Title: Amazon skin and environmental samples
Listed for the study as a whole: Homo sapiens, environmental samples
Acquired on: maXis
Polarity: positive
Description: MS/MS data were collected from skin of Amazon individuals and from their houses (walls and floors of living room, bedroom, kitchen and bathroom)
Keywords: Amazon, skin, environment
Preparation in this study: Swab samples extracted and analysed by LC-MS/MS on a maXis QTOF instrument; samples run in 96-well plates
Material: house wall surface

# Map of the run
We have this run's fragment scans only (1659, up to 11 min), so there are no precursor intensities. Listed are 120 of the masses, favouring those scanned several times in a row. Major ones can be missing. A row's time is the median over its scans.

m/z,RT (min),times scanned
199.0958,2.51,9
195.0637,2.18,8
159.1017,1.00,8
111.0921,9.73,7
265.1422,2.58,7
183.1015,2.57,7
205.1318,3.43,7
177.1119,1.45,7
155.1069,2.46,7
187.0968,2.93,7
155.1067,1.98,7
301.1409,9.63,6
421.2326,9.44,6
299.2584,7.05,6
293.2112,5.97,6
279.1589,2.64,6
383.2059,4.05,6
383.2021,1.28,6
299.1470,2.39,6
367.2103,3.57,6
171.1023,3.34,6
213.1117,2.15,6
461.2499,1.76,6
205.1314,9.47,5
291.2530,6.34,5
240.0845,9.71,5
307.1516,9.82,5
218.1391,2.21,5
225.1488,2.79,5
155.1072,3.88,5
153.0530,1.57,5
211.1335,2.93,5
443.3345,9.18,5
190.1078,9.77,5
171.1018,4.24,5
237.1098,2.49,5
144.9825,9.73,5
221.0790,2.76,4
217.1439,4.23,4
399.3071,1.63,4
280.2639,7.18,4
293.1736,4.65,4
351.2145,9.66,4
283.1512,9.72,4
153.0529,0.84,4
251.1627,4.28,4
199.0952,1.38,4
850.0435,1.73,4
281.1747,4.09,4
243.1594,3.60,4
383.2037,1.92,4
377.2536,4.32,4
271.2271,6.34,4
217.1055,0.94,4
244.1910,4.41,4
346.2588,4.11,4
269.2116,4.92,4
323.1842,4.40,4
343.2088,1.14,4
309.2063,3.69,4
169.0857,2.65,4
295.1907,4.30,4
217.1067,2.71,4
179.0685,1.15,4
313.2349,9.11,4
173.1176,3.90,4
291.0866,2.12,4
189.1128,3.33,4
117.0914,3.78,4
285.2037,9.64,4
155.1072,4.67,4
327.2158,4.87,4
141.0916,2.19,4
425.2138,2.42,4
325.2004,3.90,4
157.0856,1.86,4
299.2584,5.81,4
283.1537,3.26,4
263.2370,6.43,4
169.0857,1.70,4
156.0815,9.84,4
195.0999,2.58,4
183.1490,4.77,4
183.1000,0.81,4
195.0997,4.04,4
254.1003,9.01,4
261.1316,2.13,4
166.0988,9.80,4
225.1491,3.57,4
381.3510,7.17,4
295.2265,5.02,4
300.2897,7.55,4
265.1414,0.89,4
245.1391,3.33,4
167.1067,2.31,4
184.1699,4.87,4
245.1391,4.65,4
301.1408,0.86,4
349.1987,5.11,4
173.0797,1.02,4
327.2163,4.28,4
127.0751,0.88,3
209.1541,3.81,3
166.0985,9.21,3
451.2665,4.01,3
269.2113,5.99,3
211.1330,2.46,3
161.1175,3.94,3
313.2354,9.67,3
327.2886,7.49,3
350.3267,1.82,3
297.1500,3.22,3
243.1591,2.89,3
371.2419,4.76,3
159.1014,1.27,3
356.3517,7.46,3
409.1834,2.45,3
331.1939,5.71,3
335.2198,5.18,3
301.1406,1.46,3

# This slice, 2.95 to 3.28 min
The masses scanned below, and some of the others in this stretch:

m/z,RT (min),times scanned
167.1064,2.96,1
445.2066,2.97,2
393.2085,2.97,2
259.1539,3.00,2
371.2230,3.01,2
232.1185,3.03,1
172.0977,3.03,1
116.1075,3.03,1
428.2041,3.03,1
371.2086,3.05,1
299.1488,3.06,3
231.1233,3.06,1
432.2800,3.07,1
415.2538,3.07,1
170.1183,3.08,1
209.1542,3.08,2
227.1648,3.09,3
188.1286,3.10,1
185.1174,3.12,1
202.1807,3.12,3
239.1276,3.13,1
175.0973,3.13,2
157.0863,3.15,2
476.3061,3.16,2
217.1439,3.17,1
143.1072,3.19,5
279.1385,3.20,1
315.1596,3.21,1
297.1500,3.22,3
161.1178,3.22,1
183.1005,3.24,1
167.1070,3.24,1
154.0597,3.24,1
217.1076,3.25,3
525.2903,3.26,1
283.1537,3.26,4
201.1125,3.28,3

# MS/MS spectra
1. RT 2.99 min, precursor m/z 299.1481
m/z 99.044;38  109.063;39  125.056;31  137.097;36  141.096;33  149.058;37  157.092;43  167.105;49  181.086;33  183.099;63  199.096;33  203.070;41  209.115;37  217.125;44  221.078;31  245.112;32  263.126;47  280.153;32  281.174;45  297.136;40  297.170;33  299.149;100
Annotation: Best ion formula, uncertain: C15H23O6+. This scan alone may not settle the call.

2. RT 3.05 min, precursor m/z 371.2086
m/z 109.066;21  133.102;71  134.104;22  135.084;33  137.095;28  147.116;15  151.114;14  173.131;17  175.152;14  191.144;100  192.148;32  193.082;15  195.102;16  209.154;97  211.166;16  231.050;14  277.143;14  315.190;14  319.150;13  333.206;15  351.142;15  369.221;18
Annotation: Best ion formula, uncertain: C19H31O7+. Estimated probability 0.57.
Annotated peaks:
  109.066 = C7H9O+
  133.102 = C10H13+
  137.095 = C9H13O+
  147.116 = C11H15+
  173.131 = C13H17+
  191.144 = C13H19O+
  195.102 = C11H15O3+
  209.154 = C13H21O2+
  231.050 = C9H11O7+
  277.143 = C16H21O4+

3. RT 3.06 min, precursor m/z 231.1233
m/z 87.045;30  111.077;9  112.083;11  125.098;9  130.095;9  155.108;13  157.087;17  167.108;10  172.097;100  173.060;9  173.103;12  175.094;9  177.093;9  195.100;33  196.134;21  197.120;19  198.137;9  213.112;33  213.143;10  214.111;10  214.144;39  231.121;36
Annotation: Best ion formula, uncertain: C11H19O5+. This scan alone may not settle the call. Some main peaks are unassigned, so the spectrum may be mixed.

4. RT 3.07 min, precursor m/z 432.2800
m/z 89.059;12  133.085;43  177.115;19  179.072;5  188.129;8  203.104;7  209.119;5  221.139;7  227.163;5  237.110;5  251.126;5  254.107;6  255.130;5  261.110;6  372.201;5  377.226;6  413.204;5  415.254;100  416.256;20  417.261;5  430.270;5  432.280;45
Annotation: Best ion formula, uncertain: C18H42NO10+. Another ion of the same compound would help confirm this. Estimated probability 0.89.
Annotated peaks:
  89.059 = C4H9O2+
  177.115 = C11H15NO+•
  188.129 = C9H18NO3+
  209.119 = C12H17O3+
  221.139 = C10H21O5+
  415.254 = C18H39O10+ (loss of NH3)
  432.280 = precursor

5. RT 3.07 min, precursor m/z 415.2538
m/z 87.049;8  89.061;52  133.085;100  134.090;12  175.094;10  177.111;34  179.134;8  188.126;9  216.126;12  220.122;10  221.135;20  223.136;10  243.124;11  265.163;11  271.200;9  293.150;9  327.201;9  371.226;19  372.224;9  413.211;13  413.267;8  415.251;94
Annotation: Ion formula C18H39O10+; adduct and structure open.

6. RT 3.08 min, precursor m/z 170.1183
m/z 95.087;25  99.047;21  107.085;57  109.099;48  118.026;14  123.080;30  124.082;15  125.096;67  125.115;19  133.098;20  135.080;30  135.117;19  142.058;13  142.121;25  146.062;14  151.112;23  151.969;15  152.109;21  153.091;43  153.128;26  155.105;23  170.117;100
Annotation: Ion formula C9H16NO2+; adduct and structure open.

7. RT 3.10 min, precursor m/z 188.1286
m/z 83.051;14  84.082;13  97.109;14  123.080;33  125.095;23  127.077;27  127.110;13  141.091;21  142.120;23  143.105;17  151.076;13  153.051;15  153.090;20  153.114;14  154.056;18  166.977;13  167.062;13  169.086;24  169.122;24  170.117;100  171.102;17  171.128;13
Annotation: Ion C9H18NO3+, likely [M+H]+ of C9H17NO3; structure open.

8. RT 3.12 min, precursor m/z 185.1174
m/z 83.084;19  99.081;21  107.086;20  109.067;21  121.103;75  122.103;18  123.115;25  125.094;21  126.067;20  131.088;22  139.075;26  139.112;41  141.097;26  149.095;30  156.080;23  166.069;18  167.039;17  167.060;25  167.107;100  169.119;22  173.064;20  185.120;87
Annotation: Neutral losses: H2O to 167.107, 2 H2O to 149.095, CH2O2 to 139.112, C2H6O to 139.075. By mass alone: 107.086 C8H11+, 99.081 C6H11O+.

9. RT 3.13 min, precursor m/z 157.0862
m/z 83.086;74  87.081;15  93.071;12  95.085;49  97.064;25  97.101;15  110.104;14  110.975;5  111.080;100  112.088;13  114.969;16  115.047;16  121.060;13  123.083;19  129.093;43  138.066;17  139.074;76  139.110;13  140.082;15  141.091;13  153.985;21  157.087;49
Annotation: Ion formula C8H13O3+; adduct and structure open. Estimated probability 1.00.
Structure candidates, most likely first:
  Suberic acid, O=C(O)CCCCCCC(=O)O as [M+H-H2O]+ (0.14)
  3,3,5-trimethyloxane-2,6-dione, CC1CC(C)(C)C(=O)OC1=O as [M+H]+ (0.07)
  3,3,5,5-tetramethyloxolane-2,4-dione, CC1(C)OC(=O)C(C)(C)C1=O as [M+H]+ (0.04)
  something else (0.75)
Annotated peaks:
  83.086 = C6H11+ (loss of C2H2O3)
  87.081 = C5H11O+ (loss of C3H2O2)
  93.071 = C7H9+ (loss of CH2O2 + H2O)
  95.085 = C7H11+ (loss of CH2O3)
  97.064 = C6H9O+ (loss of C2H4O2)
  111.080 = C7H11O+ (loss of CH2O2)
  139.074 = C8H11O2+ (loss of H2O)
  157.087 = precursor

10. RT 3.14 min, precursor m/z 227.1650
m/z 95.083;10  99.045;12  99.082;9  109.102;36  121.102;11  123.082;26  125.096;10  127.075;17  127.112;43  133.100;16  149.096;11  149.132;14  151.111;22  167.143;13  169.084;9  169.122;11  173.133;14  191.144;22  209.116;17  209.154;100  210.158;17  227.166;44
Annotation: Ion formula C13H23O3+; adduct and structure open. Estimated probability 1.00.
Annotated peaks:
  99.045 = C5H7O2+
  109.102 = C8H13+
  121.102 = C9H13+
  125.096 = C8H13O+
  127.075 = C7H11O2+
  127.112 = C8H15O+
  133.100 = C10H13+
  149.096 = C10H13O+
  149.132 = C11H17+ (loss of C2H6O3)
  151.111 = C10H15O+ (loss of C3H8O2)
  167.143 = C11H19O+ (loss of C2H4O2)
  169.122 = C10H17O2+ (loss of C3H6O)
  173.133 = C13H17+ (loss of 3 H2O)
  191.144 = C13H19O+ (loss of 2 H2O)
  209.154 = C13H21O2+ (loss of H2O)
  227.166 = precursor

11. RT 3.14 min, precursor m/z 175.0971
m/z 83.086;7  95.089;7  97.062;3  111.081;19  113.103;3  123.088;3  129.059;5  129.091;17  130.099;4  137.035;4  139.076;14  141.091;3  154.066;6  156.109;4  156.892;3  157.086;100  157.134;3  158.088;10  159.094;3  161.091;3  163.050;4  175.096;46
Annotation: Likely Suberic acid, O=C(O)CCCCCCC(=O)O (C8H14O4, [M+H]+). Estimated probability 0.75. Likely class: Fatty Acyls.
Structure candidates for C8H14O4 [M+H]+, most likely first:
  Suberic acid, O=C(O)CCCCCCC(=O)O (0.75)
  something else (0.25)
Annotated peaks:
  83.086 = C6H11+ (loss of C2H4O4)
  111.081 = C7H11O+ (loss of CH2O2 + H2O)
  129.091 = C7H13O2+ (loss of CH2O2)
  139.076 = C8H11O2+ (loss of 2 H2O)
  157.086 = C8H13O3+ (loss of H2O)
  175.096 = precursor

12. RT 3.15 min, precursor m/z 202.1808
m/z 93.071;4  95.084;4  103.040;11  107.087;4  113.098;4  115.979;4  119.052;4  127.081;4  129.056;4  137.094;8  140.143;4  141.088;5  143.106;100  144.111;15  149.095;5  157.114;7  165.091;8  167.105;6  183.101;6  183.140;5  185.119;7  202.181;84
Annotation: Ion formula C11H24NO2+; adduct and structure open. Estimated probability 0.92.
Annotated peaks:
  143.106 = C8H15O2+ (loss of C3H9N)
  202.181 = precursor

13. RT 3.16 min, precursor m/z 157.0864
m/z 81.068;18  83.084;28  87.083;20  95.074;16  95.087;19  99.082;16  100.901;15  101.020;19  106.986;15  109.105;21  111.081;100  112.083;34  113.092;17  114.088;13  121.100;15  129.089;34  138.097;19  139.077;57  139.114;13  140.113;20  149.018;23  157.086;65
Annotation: Comes out with scan 11, and together they fit one molecule, C8H14O4, as [M+H]+ there and [M+H-H2O]+ here. The ion is then C8H13O3+.

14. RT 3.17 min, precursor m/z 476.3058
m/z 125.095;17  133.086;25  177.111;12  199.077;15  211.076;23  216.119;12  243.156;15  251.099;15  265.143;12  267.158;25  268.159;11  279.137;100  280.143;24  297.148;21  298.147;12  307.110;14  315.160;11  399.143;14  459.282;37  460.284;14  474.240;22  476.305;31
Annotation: Best ion formula, uncertain: C20H46NO11+. This scan alone may not settle the call. Some main peaks are unassigned, so the spectrum may be mixed.

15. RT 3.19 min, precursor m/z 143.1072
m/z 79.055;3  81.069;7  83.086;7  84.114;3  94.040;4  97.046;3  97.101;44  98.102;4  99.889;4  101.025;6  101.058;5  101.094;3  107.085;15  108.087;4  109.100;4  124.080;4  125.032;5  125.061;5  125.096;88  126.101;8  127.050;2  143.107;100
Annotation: Ion C8H15O2+, likely [M+H]+ of C8H14O2; structure open. Estimated probability 0.95. Likely class: Lactones.
Structure candidates for C8H14O2 [M+H]+, most likely first:
  CCCC1CCCC(=O)O1 (0.20)
  gamma-Octanolactone, CCCCC1CCC(=O)O1 (0.12)
  something else (0.68)
Annotated peaks:
  81.069 = C6H9+ (loss of C2H6O2)
  83.086 = C6H11+ (loss of C2H4O2)
  97.101 = C7H13+ (loss of CH2O2)
  107.085 = C8H11+ (loss of 2 H2O)
  125.096 = C8H13O+ (loss of H2O)
  143.107 = precursor

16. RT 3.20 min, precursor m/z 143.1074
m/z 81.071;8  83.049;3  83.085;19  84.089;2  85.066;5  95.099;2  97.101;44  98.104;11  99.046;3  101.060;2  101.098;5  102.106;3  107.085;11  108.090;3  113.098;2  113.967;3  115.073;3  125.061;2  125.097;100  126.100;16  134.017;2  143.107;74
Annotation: Ion formula C8H15O2+; adduct and structure open. This scan alone may not settle the call.

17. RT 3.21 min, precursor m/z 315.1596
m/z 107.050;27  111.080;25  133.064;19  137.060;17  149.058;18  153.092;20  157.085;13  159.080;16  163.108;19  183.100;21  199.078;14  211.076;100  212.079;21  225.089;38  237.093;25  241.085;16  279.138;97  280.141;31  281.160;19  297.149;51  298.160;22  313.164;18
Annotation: Ion C19H23O4+, likely [M+H]+ of C19H22O4; structure open. Estimated probability 0.78.
Annotated peaks:
  107.050 = C7H7O+
  111.080 = C7H11O+
  133.064 = C9H9O+
  137.060 = C8H9O2+
  153.092 = C9H13O2+
  159.080 = C11H11O+
  211.076 = C14H11O2+
  237.093 = C16H13O2+
  241.085 = C15H13O3+ (loss of C4H10O)
  279.138 = C19H19O2+ (loss of 2 H2O)
  297.149 = C19H21O3+ (loss of H2O)

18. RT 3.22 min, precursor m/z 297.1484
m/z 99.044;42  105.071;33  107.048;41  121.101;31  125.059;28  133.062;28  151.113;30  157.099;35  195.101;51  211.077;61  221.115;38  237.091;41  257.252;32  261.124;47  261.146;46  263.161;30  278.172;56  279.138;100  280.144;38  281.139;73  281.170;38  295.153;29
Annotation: Appears at about the same time as scan 17, and the two masses fit one molecule, C19H22O4, as [M+H]+ there and [M+H-H2O]+ here. So this ion is probably C19H21O3+.

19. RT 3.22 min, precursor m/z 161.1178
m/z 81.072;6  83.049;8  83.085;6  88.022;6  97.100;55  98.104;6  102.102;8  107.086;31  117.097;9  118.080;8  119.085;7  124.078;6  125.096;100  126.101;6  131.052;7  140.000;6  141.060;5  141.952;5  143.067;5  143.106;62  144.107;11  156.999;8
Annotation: Ion C8H17O3+, likely [M+H]+ of C8H16O3; structure open. This scan alone may not settle the call. Estimated probability 0.82.
Structure candidates for C8H16O3 [M+H]+, most likely first:
  3-Hydroxyoctanoic acid, CCCCCC(O)CC(=O)O (0.21)
  8-Hydroxyoctanoic acid, O=C(O)CCCCCCCO (0.14)
  7-Hydroxyoctanoic acid, CC(O)CCCCCC(=O)O (0.08)
  something else (0.57)
Annotated peaks:
  83.049 = C5H7O+
  83.085 = C6H11+ (loss of C2H6O3)
  97.100 = C7H13+ (loss of CH2O2 + H2O)
  107.086 = C8H11+ (loss of 3 H2O)
  125.096 = C8H13O+ (loss of 2 H2O)
  143.106 = C8H15O2+ (loss of H2O)

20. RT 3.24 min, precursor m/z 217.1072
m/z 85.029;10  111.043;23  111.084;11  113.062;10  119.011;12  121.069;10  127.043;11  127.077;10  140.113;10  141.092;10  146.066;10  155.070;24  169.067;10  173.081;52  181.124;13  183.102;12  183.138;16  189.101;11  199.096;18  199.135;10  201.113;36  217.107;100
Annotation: Best ion formula, uncertain: C10H17O5+.

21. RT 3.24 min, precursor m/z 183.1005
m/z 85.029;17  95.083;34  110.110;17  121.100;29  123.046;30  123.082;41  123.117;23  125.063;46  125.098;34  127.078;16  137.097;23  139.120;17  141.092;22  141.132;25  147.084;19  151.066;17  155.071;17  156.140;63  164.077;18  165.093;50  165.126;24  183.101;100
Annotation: Appears at about the same time as scan 19, and the two masses fit one molecule, C8H16O3, as [M+H]+ there and [M+Na]+ here. Without that clue: Ion formula C10H15O3+; adduct and structure open. This scan alone may not settle the call. Some main peaks are unassigned, so the spectrum may be mixed.

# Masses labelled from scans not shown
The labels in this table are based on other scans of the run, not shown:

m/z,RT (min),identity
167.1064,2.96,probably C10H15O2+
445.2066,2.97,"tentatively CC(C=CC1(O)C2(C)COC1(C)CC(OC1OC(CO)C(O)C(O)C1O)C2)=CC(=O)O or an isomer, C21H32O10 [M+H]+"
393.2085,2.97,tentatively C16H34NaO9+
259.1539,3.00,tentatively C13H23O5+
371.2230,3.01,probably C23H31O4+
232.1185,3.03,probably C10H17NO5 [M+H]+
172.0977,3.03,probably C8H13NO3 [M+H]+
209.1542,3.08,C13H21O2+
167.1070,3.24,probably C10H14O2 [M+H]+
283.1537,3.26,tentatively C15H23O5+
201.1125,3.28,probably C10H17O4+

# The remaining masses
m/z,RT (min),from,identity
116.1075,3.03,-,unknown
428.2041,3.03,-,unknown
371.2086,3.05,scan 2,tentatively C19H31O7+
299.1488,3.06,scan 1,tentatively C15H23O6+
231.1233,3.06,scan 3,tentatively C11H19O5+ (the spectrum may be mixed)
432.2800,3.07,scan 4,tentatively C18H42NO10+
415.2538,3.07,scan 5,probably C18H39O10+
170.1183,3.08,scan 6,probably C9H16NO2+
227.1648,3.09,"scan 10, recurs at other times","C13H23O3+ (perhaps background, or a peak's tail)"
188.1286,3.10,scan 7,probably C9H17NO3 [M+H]+
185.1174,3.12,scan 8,unknown
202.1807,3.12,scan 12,C11H24NO2+
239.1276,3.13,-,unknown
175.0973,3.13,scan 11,"likely Suberic acid, C8H14O4 [M+H]+"
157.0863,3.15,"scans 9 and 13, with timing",probably [M+H-H2O]+ of the molecule that gives 175.0973 (likely Suberic acid)
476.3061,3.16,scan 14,tentatively C20H46NO11+ (the spectrum may be mixed)
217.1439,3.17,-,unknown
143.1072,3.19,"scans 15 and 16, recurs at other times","probably C8H14O2 [M+H]+ (perhaps background, or a peak's tail)"
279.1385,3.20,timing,probably [M+H-2H2O]+ of the molecule that gives 315.1596 (C19H22O4)
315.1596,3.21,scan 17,probably C19H22O4 [M+H]+
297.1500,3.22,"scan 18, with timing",probably [M+H-H2O]+ of the molecule that gives 315.1596 (C19H22O4)
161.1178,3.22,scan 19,probably C8H16O3 [M+H]+
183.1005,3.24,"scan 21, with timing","probably C10H15O3+ (the spectrum may be mixed), though it may just be [M+Na]+ of the molecule that gives 161.1178 (C8H16O3)"
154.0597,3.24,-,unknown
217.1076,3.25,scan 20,tentatively C10H17O5+
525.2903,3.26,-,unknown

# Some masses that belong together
- At 3.13 min, 2 masses probably come from one molecule, likely Suberic acid (C8H14O4): 175.0973 [M+H]+ and 157.0863 [M+H-H2O]+.
- At 3.21 min, 3 masses probably come from one molecule, C19H22O4: 315.1596 [M+H]+, 297.1500 [M+H-H2O]+ and 279.1385 [M+H-2H2O]+.